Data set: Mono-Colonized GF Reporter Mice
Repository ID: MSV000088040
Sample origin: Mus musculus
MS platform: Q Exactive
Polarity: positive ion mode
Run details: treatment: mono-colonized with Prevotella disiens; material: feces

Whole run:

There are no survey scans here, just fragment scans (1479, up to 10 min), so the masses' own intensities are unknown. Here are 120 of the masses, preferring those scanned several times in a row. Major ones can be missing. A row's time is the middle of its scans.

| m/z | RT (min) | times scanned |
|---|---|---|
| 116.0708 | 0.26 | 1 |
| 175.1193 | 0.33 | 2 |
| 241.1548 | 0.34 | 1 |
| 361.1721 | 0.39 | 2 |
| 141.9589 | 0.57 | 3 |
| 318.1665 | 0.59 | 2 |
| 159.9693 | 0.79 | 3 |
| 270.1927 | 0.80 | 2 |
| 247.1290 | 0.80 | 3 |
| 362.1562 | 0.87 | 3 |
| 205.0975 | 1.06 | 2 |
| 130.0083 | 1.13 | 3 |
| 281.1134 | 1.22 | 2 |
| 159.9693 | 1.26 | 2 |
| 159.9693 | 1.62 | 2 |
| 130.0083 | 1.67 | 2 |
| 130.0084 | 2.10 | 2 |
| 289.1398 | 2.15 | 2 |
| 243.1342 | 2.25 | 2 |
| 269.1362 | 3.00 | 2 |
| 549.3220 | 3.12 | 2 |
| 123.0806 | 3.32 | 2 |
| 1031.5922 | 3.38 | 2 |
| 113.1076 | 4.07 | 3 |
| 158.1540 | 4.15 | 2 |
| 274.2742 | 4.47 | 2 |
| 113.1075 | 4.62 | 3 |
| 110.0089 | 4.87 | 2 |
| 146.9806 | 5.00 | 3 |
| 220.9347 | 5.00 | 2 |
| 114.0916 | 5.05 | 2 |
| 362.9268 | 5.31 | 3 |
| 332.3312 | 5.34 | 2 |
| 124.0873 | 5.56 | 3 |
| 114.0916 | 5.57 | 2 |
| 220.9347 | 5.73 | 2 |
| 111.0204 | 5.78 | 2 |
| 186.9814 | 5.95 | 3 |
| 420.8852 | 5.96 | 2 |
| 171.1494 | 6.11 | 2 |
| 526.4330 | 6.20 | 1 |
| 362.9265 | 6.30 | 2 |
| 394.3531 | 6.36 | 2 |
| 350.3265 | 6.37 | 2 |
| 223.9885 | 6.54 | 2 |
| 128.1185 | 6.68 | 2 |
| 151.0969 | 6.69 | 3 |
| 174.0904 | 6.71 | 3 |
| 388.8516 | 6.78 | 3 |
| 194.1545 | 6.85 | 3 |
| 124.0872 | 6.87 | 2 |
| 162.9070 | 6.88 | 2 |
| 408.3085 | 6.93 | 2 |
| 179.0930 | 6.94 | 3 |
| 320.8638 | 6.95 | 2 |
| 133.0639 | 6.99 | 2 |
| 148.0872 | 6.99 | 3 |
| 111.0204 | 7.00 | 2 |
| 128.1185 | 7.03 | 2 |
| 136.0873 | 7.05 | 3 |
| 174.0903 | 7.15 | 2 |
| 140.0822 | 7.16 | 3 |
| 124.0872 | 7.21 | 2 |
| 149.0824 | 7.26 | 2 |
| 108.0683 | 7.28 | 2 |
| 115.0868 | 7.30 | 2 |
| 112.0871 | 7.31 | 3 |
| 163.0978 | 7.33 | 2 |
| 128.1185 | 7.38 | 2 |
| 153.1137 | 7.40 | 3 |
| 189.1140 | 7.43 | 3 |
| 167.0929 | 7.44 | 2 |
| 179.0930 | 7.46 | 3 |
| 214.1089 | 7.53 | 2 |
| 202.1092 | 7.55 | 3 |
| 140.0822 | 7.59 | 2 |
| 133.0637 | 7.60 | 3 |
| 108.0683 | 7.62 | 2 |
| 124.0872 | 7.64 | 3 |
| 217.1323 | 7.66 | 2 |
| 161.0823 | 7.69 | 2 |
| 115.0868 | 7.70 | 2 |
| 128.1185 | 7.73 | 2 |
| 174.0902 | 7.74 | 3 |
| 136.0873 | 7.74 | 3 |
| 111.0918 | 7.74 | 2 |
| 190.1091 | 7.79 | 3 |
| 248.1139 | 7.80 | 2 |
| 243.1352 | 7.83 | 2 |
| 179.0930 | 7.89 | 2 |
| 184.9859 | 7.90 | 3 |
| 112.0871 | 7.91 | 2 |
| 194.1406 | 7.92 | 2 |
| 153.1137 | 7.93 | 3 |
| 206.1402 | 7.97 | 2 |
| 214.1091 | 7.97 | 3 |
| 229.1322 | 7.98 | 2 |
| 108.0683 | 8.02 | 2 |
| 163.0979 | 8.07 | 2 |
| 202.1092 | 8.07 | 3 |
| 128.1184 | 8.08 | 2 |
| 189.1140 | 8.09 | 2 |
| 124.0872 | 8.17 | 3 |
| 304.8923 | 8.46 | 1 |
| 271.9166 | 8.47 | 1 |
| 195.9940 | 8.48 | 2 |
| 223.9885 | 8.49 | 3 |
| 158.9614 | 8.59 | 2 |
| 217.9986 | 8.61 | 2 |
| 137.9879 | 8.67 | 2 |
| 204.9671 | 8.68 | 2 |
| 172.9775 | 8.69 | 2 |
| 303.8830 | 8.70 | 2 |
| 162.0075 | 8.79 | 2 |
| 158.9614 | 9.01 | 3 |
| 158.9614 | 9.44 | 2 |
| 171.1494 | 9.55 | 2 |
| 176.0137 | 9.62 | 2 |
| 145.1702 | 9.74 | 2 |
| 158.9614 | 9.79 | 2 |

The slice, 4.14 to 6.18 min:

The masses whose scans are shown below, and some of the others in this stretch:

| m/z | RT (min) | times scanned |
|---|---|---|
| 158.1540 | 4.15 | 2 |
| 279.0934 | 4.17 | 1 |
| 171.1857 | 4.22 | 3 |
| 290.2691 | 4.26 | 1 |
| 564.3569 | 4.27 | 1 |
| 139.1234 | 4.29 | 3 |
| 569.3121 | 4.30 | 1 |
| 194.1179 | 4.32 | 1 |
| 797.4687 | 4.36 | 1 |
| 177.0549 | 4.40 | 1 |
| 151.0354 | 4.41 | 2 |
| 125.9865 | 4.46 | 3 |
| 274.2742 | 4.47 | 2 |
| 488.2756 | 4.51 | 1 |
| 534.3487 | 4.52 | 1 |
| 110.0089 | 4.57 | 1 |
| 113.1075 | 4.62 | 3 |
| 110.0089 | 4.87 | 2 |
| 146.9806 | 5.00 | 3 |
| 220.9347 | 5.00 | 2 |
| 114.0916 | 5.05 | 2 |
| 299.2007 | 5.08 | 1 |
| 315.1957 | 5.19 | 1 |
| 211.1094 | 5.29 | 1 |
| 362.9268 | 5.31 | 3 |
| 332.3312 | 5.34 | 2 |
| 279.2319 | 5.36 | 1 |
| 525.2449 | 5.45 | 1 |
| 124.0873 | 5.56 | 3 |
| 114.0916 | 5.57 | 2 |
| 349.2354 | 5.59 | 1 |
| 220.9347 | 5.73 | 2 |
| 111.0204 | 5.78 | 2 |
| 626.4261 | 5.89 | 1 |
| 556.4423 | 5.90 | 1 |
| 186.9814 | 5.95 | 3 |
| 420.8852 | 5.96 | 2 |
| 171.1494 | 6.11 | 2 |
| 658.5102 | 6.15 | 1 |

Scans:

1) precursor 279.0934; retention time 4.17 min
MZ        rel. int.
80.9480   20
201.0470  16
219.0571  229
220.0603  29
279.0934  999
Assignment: Tentative composition C18H16OP+.

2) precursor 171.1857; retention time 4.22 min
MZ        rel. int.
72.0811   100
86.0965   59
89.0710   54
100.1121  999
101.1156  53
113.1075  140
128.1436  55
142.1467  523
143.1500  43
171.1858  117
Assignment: Ion C10H23N2+, likely [M+H]+ of C10H22N2; structure open.
Peak formulas, by exact mass: 72.0811 C4H10N+ loss of C6H13N | 86.0965 C5H12N+ loss of C5H11N | 100.1121 C6H14N+ loss of C4H9N | 113.1075 C6H13N2+ loss of C4H10 | 128.1436 C8H18N+ loss of C2H5N | 171.1858 C10H23N2+ (precursor)
Possible structures for C10H22N2 [M+H]+ (probability): N,N,N',N'-tetraethylethene-1,2-diamine, CCN(C=CN(CC)CC)CC: 0.17 | something else: 0.83

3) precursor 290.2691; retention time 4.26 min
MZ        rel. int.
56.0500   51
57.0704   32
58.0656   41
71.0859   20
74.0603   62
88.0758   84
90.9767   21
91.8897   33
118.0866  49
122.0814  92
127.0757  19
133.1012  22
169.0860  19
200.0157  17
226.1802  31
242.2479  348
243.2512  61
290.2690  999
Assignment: Ion C16H36NO3+, likely [M+H]+ of C16H35NO3; structure open.
Peak formulas, by exact mass: 56.0500 C3H6N+ | 57.0704 C4H9+ | 58.0656 C3H8N+ | 71.0859 C5H11+ | 74.0603 C3H8NO+ | 88.0758 C4H10NO+ | 118.0866 C5H12NO2+ loss of C11H24O | 122.0814 C4H12NO3+ loss of C12H24 | 127.0757 C7H11O2+ | 133.1012 C10H13+ | 242.2479 C15H32NO+ loss of CH4O2 | 290.2690 C16H36NO3+ (precursor)
Possible structures for C16H35NO3 [M+H]+ (probability): N,N-bis(2-hydroxyethyl)dodecan-1-amine oxide, CCCCCCCCCCCC[N+]([O-])(CCO)CCO: 0.49 | something else: 0.51

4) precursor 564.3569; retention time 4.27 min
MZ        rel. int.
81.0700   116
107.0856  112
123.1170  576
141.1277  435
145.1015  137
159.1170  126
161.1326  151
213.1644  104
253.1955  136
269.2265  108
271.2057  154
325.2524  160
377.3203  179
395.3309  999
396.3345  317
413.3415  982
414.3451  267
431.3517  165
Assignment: Ion C28H54NO8S+, likely [M+NH4]+ of C28H50O8S; structure open.

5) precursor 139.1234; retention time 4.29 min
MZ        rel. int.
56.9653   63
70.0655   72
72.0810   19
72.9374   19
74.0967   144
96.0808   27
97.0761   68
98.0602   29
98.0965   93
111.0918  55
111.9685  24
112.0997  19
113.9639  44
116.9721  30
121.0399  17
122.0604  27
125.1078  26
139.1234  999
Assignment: Tentative composition C8H15N2+. This spectrum alone may not be enough to confirm it.
Peak formulas, by exact mass: 70.0655 C4H8N+ loss of C4H7N | 72.0810 C4H10N+ loss of C4H5N | 74.0967 C4H12N+ loss of C4H3N | 96.0808 C6H10N+ loss of C2H5N | 97.0761 C5H9N2+ loss of C3H6 | 98.0965 C6H12N+ loss of C2H3N | 111.0918 C6H11N2+ loss of C2H4 | 125.1078 C7H13N2+ loss of CH2 | 139.1234 C8H15N2+ (precursor)

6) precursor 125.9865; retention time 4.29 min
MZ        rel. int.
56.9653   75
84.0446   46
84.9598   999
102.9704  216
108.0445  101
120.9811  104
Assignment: Likely calcium adduct ion: CaC3H4NO2+.

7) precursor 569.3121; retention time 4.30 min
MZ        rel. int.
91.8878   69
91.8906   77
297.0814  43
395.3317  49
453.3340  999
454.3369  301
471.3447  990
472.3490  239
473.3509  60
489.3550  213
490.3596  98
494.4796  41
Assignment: Appears at about the same time as scan 4, and the two masses fit one molecule, C28H50O8S, as [M+NH4]+ there and [M+Na]+ here. So this ion is probably C28H50NaO8S+.

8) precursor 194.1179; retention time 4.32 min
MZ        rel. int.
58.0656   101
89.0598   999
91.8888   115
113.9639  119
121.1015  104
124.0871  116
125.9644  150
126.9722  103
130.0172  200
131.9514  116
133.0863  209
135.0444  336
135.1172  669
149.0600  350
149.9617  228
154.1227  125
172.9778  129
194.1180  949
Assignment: Tentative composition C11H16NO2+. This scan alone may not settle the call.
Peak formulas, by exact mass: 58.0656 C3H8N+ loss of C8H8O2 | 121.1015 C9H13+ loss of C2H3NO2 | 135.0444 C8H7O2+ loss of C3H9N | 135.1172 C10H15+ loss of CHNO2 | 149.0600 C9H9O2+ loss of C2H7N | 194.1180 C11H16NO2+ (precursor)
Possible structures (probability): (3-carboxyphenyl)methyl-trimethylazanium, C[N+](C)(C)Cc1cccc(C(=O)O)c1 as [M]+: 0.24 | (4-carboxyphenyl)methyl-trimethylazanium, C[N+](C)(C)Cc1ccc(C(=O)O)cc1 as [M]+: 0.13 | 1,3-Benzodioxolylbutanamine, CCC(N)Cc1ccc2c(c1)OCO2 as [M+H]+: 0.05 | something else: 0.58

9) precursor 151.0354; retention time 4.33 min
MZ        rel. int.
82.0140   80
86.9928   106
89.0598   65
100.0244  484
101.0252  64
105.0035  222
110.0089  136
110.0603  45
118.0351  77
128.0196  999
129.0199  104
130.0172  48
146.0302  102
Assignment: Likely magnesium adduct ion: MgC5H7N2O2+.

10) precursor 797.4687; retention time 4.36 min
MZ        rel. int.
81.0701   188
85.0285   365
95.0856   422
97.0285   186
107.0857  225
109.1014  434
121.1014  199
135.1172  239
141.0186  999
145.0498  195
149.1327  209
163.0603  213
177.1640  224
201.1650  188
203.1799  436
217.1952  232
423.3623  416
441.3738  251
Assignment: Tentatively Soyasaponin III, CC1(C)CC(O)C2(C)CCC3(C)C(=CCC4C5(C)CCC(OC6OC(C(=O)O)C(O)C(O)C6OC6OC(CO)C(O)C(O)C6O)C(C)(CO)C5CCC43C)C2C1 or a related isomer (C42H68O14, [M+H]+).
Peak formulas, by exact mass: 81.0701 C6H9+ | 85.0285 C4H5O2+ | 95.0856 C7H11+ | 97.0285 C5H5O2+ | 107.0857 C8H11+ | 109.1014 C8H13+ | 121.1014 C9H13+ | 135.1172 C10H15+ | 141.0186 C6H5O4+ | 145.0498 C6H9O4+ | 149.1327 C11H17+ | 163.0603 C6H11O5+ | 177.1640 C13H21+ | 201.1650 C15H21+ | 203.1799 C15H23+ | 217.1952 C16H25+ | 423.3623 C30H47O+ | 441.3738 C30H49O2+
Possible structures for C42H68O14 [M+H]+ (probability): Soyasaponin III, CC1(C)CC(O)C2(C)CCC3(C)C(=CCC4C5(C)CCC(OC6OC(C(=O)O)C(O)C(O)C6OC6OC(CO)C(O)C(O)C6O)C(C)(CO)C5CCC43C)C2C1: 0.29 | something else: 0.71

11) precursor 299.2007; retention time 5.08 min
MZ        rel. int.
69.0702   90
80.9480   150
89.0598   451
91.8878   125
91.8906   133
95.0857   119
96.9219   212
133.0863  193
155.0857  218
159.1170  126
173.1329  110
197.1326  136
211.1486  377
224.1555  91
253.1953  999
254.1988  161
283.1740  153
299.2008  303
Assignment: The ion is C20H27O2+.
Peak formulas, by exact mass: 69.0702 C5H9+ | 95.0857 C7H11+ | 155.0857 C12H11+ loss of C8H16O2 | 159.1170 C12H15+ loss of C8H12O2 | 173.1329 C13H17+ loss of C7H10O2 | 197.1326 C15H17+ loss of C5H10O2 | 211.1486 C16H19+ loss of C4H8O2 | 253.1953 C19H25+ loss of CH2O2 | 299.2008 C20H27O2+ (precursor)

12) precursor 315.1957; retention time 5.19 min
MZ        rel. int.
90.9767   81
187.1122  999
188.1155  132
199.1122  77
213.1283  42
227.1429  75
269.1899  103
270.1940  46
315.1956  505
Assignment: Putatively 1,4a-dimethyl-9-oxo-7-propan-2-yl-3,4,10,10a-tetrahydro-2H-phenanthrene-1-carboxylic acid (C20H26O3, [M+H]+): CC(C)c1ccc2c(c1)C(=O)CC1C(C)(C(=O)O)CCCC21C.
Peak formulas, by exact mass: 187.1122 C13H15O+ loss of C7H12O2 | 199.1122 C14H15O+ loss of C6H12O2 | 213.1283 C15H17O+ loss of C5H10O2 | 227.1429 C16H19O+ loss of C4H8O2 | 269.1899 C19H25O+ loss of CH2O2 | 315.1956 C20H27O3+ (precursor)

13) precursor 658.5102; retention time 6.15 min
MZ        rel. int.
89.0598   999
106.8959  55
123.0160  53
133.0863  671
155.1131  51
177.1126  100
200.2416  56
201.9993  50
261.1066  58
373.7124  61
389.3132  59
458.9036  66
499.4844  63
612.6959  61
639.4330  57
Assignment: Ion C33H72NO11+, likely [M+NH4]+ of C33H68O11; structure open.
Peak formulas, by exact mass: 89.0598 C4H9O2+ | 133.0863 C6H13O3+ | 177.1126 C8H17O4+

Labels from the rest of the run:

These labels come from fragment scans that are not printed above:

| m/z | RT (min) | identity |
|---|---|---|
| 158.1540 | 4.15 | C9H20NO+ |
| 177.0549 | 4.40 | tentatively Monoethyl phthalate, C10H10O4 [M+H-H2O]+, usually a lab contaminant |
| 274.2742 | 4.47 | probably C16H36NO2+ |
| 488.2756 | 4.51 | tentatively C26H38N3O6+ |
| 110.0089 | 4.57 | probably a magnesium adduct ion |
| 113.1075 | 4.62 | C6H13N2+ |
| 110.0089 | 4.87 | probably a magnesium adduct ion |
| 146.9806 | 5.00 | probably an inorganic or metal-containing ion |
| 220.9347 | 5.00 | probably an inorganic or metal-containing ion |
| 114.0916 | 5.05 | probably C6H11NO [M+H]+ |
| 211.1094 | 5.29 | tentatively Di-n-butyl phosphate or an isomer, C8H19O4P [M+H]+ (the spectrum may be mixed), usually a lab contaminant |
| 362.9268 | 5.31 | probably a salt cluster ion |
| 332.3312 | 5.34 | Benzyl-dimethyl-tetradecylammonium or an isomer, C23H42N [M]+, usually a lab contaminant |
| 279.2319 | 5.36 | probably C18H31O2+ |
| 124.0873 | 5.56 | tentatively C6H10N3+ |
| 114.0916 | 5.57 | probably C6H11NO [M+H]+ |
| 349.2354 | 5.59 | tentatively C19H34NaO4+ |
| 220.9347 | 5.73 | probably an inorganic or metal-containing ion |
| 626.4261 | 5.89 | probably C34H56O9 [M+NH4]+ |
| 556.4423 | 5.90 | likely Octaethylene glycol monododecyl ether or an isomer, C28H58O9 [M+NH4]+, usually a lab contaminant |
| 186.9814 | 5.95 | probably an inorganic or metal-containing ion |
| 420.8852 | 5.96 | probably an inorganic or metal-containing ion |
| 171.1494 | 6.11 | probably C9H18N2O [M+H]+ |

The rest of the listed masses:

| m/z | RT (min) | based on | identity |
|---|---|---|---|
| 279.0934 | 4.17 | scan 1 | tentatively C18H16OP+ |
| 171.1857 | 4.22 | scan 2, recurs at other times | probably C10H22N2 [M+H]+ (perhaps background, or a peak's tail) |
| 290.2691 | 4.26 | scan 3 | probably C16H35NO3 [M+H]+ |
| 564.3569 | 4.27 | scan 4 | probably C28H50O8S [M+NH4]+ |
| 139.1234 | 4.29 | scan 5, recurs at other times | tentatively C8H15N2+ (perhaps background, or a peak's tail) |
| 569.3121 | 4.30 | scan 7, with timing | probably [M+Na]+ of the molecule that gives 564.3569 (C28H50O8S) |
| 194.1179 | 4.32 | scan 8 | tentatively C11H16NO2+ |
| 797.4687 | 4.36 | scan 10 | tentatively Soyasaponin III or an isomer, C42H68O14 [M+H]+ |
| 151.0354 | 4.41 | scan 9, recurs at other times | probably a magnesium adduct ion (perhaps background, or a peak's tail) |
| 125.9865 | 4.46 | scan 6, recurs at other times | probably a calcium adduct ion (perhaps background, or a peak's tail) |
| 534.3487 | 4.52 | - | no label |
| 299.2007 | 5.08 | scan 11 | C20H27O2+ |
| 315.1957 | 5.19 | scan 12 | putatively 1,4a-dimethyl-9-oxo-7-propan-2-yl-3,4,10,10a-tetrahydro-2H-phenanthrene-1-carboxylic acid, C20H26O3 [M+H]+ |
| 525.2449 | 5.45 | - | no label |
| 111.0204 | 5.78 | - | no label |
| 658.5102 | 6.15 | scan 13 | probably C33H68O11 [M+NH4]+ |

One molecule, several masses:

- At 4.27 min, 2 masses probably come from one molecule, C28H50O8S: 564.3569 [M+NH4]+ and 569.3121 [M+Na]+.